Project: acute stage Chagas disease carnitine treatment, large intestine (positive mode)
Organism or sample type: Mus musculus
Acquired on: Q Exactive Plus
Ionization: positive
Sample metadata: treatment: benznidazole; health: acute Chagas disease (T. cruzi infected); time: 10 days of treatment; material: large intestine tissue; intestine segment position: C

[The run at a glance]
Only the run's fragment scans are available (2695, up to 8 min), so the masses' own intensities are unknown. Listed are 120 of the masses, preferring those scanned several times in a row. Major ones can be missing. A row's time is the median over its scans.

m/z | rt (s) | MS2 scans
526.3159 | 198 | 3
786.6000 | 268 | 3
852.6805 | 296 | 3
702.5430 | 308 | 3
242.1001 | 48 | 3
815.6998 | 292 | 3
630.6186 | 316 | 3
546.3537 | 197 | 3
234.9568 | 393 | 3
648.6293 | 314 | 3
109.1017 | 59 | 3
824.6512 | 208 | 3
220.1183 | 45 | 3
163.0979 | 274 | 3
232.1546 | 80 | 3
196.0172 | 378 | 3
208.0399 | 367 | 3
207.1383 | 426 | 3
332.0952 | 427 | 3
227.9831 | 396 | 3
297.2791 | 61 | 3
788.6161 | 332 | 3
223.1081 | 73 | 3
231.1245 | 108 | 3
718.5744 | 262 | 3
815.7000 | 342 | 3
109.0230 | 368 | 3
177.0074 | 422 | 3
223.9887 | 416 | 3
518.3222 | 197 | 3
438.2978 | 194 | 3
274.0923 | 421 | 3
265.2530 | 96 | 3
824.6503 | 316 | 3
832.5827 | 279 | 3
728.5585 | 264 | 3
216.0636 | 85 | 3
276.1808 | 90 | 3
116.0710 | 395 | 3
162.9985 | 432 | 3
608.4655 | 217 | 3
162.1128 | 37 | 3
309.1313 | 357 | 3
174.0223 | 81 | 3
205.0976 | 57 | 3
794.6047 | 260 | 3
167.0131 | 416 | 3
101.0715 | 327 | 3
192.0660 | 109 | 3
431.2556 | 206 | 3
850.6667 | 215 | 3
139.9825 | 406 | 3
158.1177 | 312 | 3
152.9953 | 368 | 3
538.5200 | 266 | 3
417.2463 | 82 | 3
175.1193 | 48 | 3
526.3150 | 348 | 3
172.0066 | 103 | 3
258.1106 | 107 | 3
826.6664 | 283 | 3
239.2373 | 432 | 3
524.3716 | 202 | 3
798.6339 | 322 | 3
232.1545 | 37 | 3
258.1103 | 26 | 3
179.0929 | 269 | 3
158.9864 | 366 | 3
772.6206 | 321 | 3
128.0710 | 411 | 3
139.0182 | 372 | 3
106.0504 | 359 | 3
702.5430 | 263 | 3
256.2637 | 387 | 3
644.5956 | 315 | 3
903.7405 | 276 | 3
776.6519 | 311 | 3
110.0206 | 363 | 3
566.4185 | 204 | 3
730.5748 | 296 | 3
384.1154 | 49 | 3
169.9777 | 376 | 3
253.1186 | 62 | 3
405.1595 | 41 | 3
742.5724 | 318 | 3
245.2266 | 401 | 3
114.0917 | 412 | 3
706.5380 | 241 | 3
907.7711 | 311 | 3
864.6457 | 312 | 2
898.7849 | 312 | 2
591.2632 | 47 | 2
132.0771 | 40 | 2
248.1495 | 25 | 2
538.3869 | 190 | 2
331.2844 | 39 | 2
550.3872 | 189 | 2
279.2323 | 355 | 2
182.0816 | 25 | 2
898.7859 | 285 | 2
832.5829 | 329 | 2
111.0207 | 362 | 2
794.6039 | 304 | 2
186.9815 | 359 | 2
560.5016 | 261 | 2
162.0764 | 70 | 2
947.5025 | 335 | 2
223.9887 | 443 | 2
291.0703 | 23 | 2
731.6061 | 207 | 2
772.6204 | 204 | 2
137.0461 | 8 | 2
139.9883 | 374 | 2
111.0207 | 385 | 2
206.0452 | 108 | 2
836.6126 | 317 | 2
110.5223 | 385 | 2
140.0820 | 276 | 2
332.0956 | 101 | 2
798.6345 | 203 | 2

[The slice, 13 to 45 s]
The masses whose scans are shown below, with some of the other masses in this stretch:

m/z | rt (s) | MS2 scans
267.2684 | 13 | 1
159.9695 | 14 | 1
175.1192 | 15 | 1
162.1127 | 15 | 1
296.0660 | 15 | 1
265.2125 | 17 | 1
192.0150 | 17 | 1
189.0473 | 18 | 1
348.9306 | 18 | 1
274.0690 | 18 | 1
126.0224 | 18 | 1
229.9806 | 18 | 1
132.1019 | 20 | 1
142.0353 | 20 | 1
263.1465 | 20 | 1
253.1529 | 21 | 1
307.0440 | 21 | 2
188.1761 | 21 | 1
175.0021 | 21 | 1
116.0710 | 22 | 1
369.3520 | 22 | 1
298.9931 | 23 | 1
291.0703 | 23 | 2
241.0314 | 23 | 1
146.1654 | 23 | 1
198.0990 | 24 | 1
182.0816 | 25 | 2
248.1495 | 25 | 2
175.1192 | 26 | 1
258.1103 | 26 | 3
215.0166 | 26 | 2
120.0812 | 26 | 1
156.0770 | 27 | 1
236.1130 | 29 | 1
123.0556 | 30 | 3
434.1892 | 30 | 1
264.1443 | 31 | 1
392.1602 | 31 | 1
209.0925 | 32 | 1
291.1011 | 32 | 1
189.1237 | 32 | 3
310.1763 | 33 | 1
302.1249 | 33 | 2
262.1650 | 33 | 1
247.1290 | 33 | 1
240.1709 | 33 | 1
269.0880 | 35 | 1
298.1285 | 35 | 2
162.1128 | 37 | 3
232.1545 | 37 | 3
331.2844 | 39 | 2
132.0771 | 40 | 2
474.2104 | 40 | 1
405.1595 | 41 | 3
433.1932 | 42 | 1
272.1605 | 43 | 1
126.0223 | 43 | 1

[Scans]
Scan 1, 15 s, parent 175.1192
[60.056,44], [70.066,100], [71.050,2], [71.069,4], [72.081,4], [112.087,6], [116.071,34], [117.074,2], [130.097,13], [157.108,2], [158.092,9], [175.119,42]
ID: Neutral formula C6H14N4O2 ([M+H]+); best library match Arginine, SMILES N=C(N)NCCCC(N)C(=O)O. A positional isomer or stereoisomer could give the same spectrum.
Peak assignments:
175.119 = precursor
158.092 = C6H12N3O2+
130.097 = C5H12N3O+
116.071 = C5H10NO2+ (*CCCC(N)C(=O)O)
112.087 = C5H10N3+
72.081 = C4H10N+
71.050 = C4H7O+
70.066 = C4H8N+

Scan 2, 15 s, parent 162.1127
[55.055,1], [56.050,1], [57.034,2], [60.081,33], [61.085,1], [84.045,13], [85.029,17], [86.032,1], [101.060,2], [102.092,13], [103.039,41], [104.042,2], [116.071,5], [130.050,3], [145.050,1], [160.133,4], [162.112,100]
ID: Ion formula C7H16NO3+; adduct and structure open. (p = 1.00).
Peak assignments:
162.112 = precursor
116.071 = C5H10NO2+
103.039 = C4H7O3+
102.092 = C5H12NO+
101.060 = C5H9O2+
85.029 = C4H5O2+
84.045 = C4H6NO+
60.081 = C3H10N+
57.034 = C3H5O+

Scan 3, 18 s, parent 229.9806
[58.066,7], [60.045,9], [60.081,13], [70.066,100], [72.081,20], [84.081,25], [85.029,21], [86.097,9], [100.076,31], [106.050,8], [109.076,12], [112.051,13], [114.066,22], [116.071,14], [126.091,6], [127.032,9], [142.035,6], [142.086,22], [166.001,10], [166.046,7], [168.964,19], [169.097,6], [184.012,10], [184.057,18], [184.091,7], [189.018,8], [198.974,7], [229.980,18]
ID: Unknown.

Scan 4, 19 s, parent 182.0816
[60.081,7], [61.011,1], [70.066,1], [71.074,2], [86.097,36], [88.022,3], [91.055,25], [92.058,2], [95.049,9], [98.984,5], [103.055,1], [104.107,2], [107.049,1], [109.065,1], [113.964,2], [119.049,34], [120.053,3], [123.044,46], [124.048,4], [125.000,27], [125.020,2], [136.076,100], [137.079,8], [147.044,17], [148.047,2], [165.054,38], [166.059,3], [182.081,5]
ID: Ion formula C9H12NO3+; adduct and structure open. (p = 1.00).
Peak assignments:
182.081 = precursor
165.054 = C9H9O3+
147.044 = C9H7O2+
136.076 = C8H10NO+
123.044 = C7H7O2+
119.049 = C8H7O+
95.049 = C6H7O+
91.055 = C7H7+

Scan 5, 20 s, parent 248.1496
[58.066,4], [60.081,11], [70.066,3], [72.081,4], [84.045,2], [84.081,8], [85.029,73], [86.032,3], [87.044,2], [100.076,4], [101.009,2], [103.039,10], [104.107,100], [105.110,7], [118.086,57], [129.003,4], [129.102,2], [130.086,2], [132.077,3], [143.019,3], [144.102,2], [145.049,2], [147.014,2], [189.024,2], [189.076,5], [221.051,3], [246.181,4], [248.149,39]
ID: Fragments are those of a acylcarnitine. Mass fits CAR 4:0;O, C11H21NO5, as [M+H]+. The places of the oxygens and of any double bond are not determined.
Peak assignments:
248.149 = precursor
189.076 = C8H13O5+
118.086 = C5H12NO2+
104.107 = C5H14NO+
103.039 = C4H7O3+
100.076 = C5H10NO+
85.029 = C4H5O2+
84.081 = C5H10N+
72.081 = C4H10N+
60.081 = C3H10N+

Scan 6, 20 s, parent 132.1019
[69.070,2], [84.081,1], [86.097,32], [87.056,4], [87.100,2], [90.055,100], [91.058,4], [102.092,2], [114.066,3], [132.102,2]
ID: Ion C6H14NO2+, likely [M+H]+ of C6H13NO2; structure open. (p = 0.98). Likely class: Carboxylic acids and derivatives.
Possible structures for C6H13NO2 [M+H]+ (probability):
2-(propan-2-ylamino)propanoic acid, CC(C)NC(C)C(=O)O: 0.06
Leucine, CC(C)CC(N)C(=O)O: 0.05
other: 0.89
Peak assignments:
132.102 = precursor
90.055 = C3H8NO2+
86.097 = C5H12N+

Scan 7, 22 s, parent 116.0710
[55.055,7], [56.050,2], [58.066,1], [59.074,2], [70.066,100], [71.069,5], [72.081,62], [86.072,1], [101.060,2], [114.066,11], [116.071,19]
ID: Ion formula C5H10NO2+; adduct and structure open. (p = 1.00). Likely class: Carboxylic acids and derivatives. Possibly formed in the source.
Peak assignments:
116.071 = precursor
72.081 = C4H10N+
70.066 = C4H8N+
55.055 = C4H7+

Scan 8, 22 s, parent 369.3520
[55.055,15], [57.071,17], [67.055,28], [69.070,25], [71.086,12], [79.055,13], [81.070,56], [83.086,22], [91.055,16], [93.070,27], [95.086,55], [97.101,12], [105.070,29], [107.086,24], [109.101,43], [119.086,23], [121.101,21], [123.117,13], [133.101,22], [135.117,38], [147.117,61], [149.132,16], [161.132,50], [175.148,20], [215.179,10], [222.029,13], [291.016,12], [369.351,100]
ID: The ion is best explained as C27H45+.
Peak assignments:
369.351 = precursor
215.179 = C16H23+
175.148 = C13H19+
161.132 = C12H17+
149.132 = C11H17+
147.117 = C11H15+
135.117 = C10H15+
133.101 = C10H13+
123.117 = C9H15+
121.101 = C9H13+
119.086 = C9H11+
109.101 = C8H13+
107.086 = C8H11+
105.070 = C8H9+
97.101 = C7H13+
95.086 = C7H11+
93.070 = C7H9+
91.055 = C7H7+
83.086 = C6H11+
81.070 = C6H9+
79.055 = C6H7+
71.086 = C5H11+
69.070 = C5H9+
67.055 = C5H7+
57.071 = C4H9+
55.055 = C4H7+

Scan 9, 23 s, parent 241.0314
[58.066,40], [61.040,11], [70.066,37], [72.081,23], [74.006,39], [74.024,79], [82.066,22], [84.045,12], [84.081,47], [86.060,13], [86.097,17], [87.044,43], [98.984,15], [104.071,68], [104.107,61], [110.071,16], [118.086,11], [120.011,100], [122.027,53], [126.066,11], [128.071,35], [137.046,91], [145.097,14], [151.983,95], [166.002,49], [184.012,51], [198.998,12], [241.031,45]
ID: Likely Cystine, NC(CSSCC(N)C(=O)O)C(=O)O (C6H12N2O4S2, [M+H]+). (p = 0.82).
Possible structures for C6H12N2O4S2 [M+H]+ (probability):
Cystine, NC(CSSCC(N)C(=O)O)C(=O)O: 0.82
NC(CSSCC(N)C(=O)O)OC=O: 0.03
other: 0.15
Peak assignments:
241.031 = precursor
151.983 = C3H6NO2S2+
145.097 = C6H13N2O2+
137.046 = C5H13S2+
128.071 = C6H10NO2+
122.027 = C3H8NO2S+
120.011 = C3H6NO2S+
118.086 = C5H12NO2+
104.071 = C4H10NO2+
87.044 = C4H7O2+
86.097 = C5H12N+
86.060 = C4H8NO+
84.081 = C5H10N+
84.045 = C4H6NO+
82.066 = C5H8N+
74.024 = C2H4NO2+
74.006 = C2H4NS+
72.081 = C4H10N+
70.066 = C4H8N+
58.066 = C3H8N+

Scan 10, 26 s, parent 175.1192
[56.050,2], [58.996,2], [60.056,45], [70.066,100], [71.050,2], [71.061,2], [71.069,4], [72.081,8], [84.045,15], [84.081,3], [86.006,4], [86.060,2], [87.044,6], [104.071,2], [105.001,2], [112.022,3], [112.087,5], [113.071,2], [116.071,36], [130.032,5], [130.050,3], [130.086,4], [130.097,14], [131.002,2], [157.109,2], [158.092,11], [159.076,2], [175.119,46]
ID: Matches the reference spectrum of Arginine. Formula C6H14N4O2, ion [M+H]+, structure N=C(N)NCCCC(N)C(=O)O.
Peak assignments:
175.119 = precursor
158.092 = C6H12N3O2+
130.097 = C5H12N3O+
116.071 = C5H10NO2+ (*CCCC(N)C(=O)O)
112.087 = C5H10N3+
72.081 = C4H10N+
71.050 = C4H7O+
70.066 = C4H8N+

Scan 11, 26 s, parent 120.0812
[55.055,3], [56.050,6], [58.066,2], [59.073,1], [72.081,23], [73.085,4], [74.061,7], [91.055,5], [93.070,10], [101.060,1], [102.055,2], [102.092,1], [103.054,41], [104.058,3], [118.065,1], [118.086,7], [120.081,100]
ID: Ion formula C8H10N+; adduct and structure open. (p = 0.96).
Peak assignments:
120.081 = precursor
103.054 = C8H7+
93.070 = C7H9+
91.055 = C7H7+
56.050 = C3H6N+
55.055 = C4H7+

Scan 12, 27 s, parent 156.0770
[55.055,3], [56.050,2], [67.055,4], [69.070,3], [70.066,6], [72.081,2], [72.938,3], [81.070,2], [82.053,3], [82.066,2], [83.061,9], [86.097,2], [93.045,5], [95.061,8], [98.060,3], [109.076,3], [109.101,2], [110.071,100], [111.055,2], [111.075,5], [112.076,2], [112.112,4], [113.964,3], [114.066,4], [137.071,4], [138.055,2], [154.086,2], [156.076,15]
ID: [M+H]+ of C6H9N3O2. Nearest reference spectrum histidine, NC(Cc1cnc[nH]1)C(=O)O; the fit is partial, so an isomer is as likely.
Peak assignments:
156.076 = precursor
111.055 = C5H7N2O+
110.071 = C5H8N3+
95.061 = C5H7N2+
93.045 = C5H5N2+
83.061 = C4H7N2+
56.050 = C3H6N+

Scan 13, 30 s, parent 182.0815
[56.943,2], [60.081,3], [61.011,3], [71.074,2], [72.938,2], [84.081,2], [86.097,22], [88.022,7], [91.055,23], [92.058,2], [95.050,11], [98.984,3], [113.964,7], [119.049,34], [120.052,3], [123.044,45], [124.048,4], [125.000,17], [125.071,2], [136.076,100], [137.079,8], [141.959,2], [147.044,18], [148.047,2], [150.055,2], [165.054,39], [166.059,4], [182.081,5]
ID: Ion formula C9H12NO3+; adduct and structure open. (p = 1.00).
Peak assignments:
182.081 = precursor
165.054 = C9H9O3+
147.044 = C9H7O2+
136.076 = C8H10NO+
123.044 = C7H7O2+
119.049 = C8H7O+
95.050 = C6H7O+
91.055 = C7H7+

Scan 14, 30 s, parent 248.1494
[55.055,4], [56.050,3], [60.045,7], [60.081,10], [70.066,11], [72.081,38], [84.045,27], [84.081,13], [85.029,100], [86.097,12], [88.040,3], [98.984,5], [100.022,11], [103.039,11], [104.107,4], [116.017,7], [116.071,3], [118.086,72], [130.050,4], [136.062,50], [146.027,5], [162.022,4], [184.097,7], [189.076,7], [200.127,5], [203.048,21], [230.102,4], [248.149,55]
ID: acylcarnitine; CAR 4:0;O; C11H21NO5; [M+H]+. Only the carbons, unsaturation and extra oxygens of the chain are known.
Peak assignments:
248.149 = precursor
189.076 = C8H13O5+
184.097 = C9H14NO3+
136.062 = C4H10NO4+
130.050 = C5H8NO3+
118.086 = C5H12NO2+
103.039 = C4H7O3+
86.097 = C5H12N+
85.029 = C4H5O2+
84.081 = C5H10N+
84.045 = C4H6NO+
72.081 = C4H10N+
70.066 = C4H8N+
60.081 = C3H10N+
60.045 = C2H6NO+

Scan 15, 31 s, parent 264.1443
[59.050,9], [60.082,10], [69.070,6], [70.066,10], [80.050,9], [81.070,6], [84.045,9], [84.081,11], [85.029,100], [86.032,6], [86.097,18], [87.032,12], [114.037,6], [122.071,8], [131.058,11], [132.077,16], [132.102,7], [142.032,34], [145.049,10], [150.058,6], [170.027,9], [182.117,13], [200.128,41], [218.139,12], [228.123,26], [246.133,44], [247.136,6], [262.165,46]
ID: CAR 4:0;O2, C11H21NO6, [M+H]+; acylcarnitine by its class-specific fragments. The places of the oxygens and of any double bond are not determined.
Peak assignments:
246.133 = C11H20NO5+
228.123 = C11H18NO4+
218.139 = C10H20NO4+
200.128 = C10H18NO3+
182.117 = C10H16NO2+
145.049 = C6H9O4+
132.102 = C6H14NO2+
86.097 = C5H12N+
85.029 = C4H5O2+
84.081 = C5H10N+
84.045 = C4H6NO+
81.070 = C6H9+
80.050 = C5H6N+
70.066 = C4H8N+
69.070 = C5H9+
60.082 = C3H10N+
59.050 = C3H7O+

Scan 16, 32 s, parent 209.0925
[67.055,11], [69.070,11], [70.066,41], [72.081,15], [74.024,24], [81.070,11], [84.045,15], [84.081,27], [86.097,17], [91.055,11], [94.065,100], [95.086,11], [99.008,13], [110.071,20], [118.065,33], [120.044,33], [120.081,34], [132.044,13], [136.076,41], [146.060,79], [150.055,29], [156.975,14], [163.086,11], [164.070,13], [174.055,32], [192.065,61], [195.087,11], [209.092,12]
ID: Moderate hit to Kynurenine, Nc1ccccc1C(=O)CC(N)C(=O)O; C10H12N2O3 as [M+H]+. The formula is firmer than the structure.
Peak assignments:
209.092 = precursor
192.065 = C10H10NO3+
174.055 = C10H8NO2+
163.086 = C9H11N2O+
150.055 = C8H8NO2+
146.060 = C9H8NO+
136.076 = C8H10NO+
132.044 = C8H6NO+
120.044 = C7H6NO+
118.065 = C8H8N+
99.008 = C4H3O3+
94.065 = C6H8N+
91.055 = C7H7+
74.024 = C2H4NO2+

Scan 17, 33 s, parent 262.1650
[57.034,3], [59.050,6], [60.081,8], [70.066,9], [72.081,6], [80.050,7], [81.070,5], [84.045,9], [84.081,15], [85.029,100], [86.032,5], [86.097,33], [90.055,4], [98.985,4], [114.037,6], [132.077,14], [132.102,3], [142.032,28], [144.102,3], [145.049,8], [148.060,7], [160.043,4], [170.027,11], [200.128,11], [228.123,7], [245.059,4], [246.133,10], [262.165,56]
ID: [M+H]+ of CAR 5:0;O, C12H23NO5 (rule-based lipid annotation). The places of the oxygens and of any double bond are not determined.
Peak assignments:
262.165 = precursor
246.133 = C11H20NO5+
228.123 = C11H18NO4+
200.128 = C10H18NO3+
148.060 = C5H10NO4+
145.049 = C6H9O4+
90.055 = C3H8NO2+
86.097 = C5H12N+
85.029 = C4H5O2+
84.081 = C5H10N+
84.045 = C4H6NO+
81.070 = C6H9+
80.050 = C5H6N+
72.081 = C4H10N+
70.066 = C4H8N+
60.081 = C3H10N+
59.050 = C3H7O+

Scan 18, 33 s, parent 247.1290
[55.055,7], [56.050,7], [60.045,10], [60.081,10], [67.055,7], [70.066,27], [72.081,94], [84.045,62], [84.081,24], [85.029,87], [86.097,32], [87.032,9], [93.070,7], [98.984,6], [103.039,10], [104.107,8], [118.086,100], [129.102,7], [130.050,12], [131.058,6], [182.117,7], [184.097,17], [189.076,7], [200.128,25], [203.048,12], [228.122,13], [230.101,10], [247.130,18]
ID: Ion C10H19N2O5+, likely [M+H]+ of C10H18N2O5; structure open. (p = 0.92). Likely class: Carboxylic acids and derivatives.
Possible structures for C10H18N2O5 [M+H]+ (probability):
gamma-glutamylvaline, CC(C)C(NC(=O)CCC(N)C(=O)O)C(=O)O: 0.36
H-glu-val-oh, CC(C)C(NC(=O)C(N)CCC(=O)O)C(=O)O: 0.05
2-amino-5-[[(1S)-1-carboxybutyl]amino]-5-oxopentanoic acid, CCCC(NC(=O)CCC(N)C(=O)O)C(=O)O: 0.05
other: 0.54
Peak assignments:
247.130 = precursor
189.076 = C8H13O5+
184.097 = C9H14NO3+
130.050 = C5H8NO3+
129.102 = C6H13N2O+
118.086 = C5H12NO2+
104.107 = C5H14NO+
103.039 = C4H7O3+
93.070 = C7H9+
86.097 = C5H12N+
85.029 = C4H5O2+
84.081 = C5H10N+
84.045 = C4H6NO+
72.081 = C4H10N+
70.066 = C4H8N+
67.055 = C5H7+
60.081 = C3H10N+
60.045 = C2H6NO+
56.050 = C3H6N+
55.055 = C4H7+

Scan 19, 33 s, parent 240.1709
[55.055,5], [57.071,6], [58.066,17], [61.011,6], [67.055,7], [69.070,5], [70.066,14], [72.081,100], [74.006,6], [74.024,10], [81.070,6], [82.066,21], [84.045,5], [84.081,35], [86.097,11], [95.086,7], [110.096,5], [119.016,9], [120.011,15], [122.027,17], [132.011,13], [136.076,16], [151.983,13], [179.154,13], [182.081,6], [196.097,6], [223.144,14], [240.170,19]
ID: Ion formula C12H22N3O2+; adduct and structure open. (p = 0.96).
Peak assignments:
240.170 = precursor
223.144 = C12H19N2O2+
179.154 = C11H19N2+
136.076 = C8H10NO+
110.096 = C7H12N+
95.086 = C7H11+
86.097 = C5H12N+
84.081 = C5H10N+
84.045 = C4H6NO+
82.066 = C5H8N+
81.070 = C6H9+
74.024 = C2H4NO2+
72.081 = C4H10N+
70.066 = C4H8N+
69.070 = C5H9+
67.055 = C5H7+
58.066 = C3H8N+
57.071 = C4H9+
55.055 = C4H7+

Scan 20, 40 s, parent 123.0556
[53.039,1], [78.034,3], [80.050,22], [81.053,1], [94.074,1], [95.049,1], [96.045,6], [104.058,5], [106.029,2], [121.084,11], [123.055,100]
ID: [M+H]+ of C6H6N2O: Nicotinamide, NC(=O)c1cccnc1. (p = 0.99).
Possible structures for C6H6N2O [M+H]+ (probability):
Nicotinamide, NC(=O)c1cccnc1: 0.99
other: 0.01
Peak assignments:
123.055 = precursor
106.029 = C6H4NO+
96.045 = C5H6NO+
80.050 = C5H6N+
78.034 = C5H4N+

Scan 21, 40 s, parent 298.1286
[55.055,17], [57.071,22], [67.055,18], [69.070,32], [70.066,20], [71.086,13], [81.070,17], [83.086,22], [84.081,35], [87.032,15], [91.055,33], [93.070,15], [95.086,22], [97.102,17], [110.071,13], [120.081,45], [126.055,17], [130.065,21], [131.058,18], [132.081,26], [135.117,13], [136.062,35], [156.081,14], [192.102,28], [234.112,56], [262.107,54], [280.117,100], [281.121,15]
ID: Ion C14H20NO6+, likely [M+H]+ of C14H19NO6; structure open. (p = 0.77).
Peak assignments:
280.117 = C14H18NO5+
262.107 = C14H16NO4+
234.112 = C13H16NO3+
192.102 = C11H14NO2+
156.081 = C11H10N+
136.062 = C4H10NO4+
135.117 = C10H15+
132.081 = C9H10N+
130.065 = C9H8N+
126.055 = C6H8NO2+
120.081 = C8H10N+
97.102 = C7H13+
95.086 = C7H11+
93.070 = C7H9+
91.055 = C7H7+
84.081 = C5H10N+
83.086 = C6H11+
81.070 = C6H9+
71.086 = C5H11+
70.066 = C4H8N+
69.070 = C5H9+
67.055 = C5H7+
57.071 = C4H9+
55.055 = C4H7+

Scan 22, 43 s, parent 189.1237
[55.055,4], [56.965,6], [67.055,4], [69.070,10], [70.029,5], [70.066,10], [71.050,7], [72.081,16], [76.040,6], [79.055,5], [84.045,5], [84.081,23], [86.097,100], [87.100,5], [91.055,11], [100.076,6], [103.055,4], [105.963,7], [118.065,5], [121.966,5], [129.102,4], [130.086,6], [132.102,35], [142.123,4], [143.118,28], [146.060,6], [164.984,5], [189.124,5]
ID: Level 3: C8H16N2O3 | [M+H]+ | Gly-Ile or isomer | CCC(C)C(NC(=O)CN)C(=O)O.
Peak assignments:
189.124 = precursor
143.118 = C7H15N2O+
132.102 = C6H14NO2+
130.086 = C6H12NO2+
129.102 = C6H13N2O+
86.097 = C5H12N+
84.081 = C5H10N+
84.045 = C4H6NO+
72.081 = C4H10N+
70.066 = C4H8N+
69.070 = C5H9+
55.055 = C4H7+

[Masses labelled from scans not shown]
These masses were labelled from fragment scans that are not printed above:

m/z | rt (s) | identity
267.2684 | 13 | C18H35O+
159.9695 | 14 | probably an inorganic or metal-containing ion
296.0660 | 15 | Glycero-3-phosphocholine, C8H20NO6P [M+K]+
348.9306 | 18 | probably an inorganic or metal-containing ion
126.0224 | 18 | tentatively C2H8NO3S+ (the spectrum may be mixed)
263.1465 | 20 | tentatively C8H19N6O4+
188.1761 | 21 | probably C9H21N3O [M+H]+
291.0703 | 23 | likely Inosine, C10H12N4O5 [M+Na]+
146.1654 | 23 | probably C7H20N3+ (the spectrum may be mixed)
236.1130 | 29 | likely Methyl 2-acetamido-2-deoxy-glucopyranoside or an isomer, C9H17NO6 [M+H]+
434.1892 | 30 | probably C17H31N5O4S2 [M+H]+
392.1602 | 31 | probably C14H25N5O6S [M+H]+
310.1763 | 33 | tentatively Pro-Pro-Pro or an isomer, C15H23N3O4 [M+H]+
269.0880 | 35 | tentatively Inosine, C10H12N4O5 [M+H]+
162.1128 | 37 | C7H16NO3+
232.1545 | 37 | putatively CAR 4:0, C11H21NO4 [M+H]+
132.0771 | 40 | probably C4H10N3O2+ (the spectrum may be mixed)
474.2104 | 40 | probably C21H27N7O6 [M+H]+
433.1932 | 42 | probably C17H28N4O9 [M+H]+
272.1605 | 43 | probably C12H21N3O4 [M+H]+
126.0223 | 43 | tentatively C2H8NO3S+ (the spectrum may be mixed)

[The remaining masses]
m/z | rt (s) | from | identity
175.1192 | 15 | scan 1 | putatively Arginine, C6H14N4O2 [M+H]+
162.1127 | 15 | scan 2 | C7H16NO3+
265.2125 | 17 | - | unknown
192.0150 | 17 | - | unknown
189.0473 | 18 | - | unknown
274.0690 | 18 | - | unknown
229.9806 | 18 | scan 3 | unknown
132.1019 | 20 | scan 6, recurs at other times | probably C6H13NO2 [M+H]+ (perhaps background, or a peak's tail)
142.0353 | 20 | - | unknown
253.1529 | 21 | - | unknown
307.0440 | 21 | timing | probably [M+K]+ of the molecule that gives 291.0703 (likely Inosine)
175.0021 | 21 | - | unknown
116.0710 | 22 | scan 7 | C5H10NO2+
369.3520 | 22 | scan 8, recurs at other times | C27H45+ (perhaps background, or a peak's tail)
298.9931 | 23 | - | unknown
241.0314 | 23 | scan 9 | likely Cystine, C6H12N2O4S2 [M+H]+
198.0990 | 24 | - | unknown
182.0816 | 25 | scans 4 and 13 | C9H12NO3+
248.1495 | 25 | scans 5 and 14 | CAR 4:0;O, C11H21NO5 [M+H]+
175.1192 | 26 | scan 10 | putatively Arginine, C6H14N4O2 [M+H]+
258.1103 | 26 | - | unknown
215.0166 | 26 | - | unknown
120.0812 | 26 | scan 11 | C8H10N+
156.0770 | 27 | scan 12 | tentatively histidine or an isomer, C6H9N3O2 [M+H]+
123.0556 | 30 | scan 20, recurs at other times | Nicotinamide, C6H6N2O [M+H]+ (perhaps background, or a peak's tail)
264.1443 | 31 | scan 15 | CAR 4:0;O2, C11H21NO6 [M+H]+
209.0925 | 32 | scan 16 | tentatively Kynurenine or an isomer, C10H12N2O3 [M+H]+
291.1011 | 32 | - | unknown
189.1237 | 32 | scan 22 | tentatively Gly-Ile or an isomer, C8H16N2O3 [M+H]+
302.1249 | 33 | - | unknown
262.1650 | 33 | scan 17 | CAR 5:0;O, C12H23NO5 [M+H]+
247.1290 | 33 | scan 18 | probably C10H18N2O5 [M+H]+
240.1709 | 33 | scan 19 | C12H22N3O2+
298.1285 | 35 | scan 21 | probably C14H19NO6 [M+H]+
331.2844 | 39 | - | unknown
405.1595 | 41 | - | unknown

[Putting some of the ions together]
- At 23 s, 2 masses probably come from one molecule, likely Inosine (C10H12N4O5): 291.0703 [M+Na]+ and 307.0440 [M+K]+.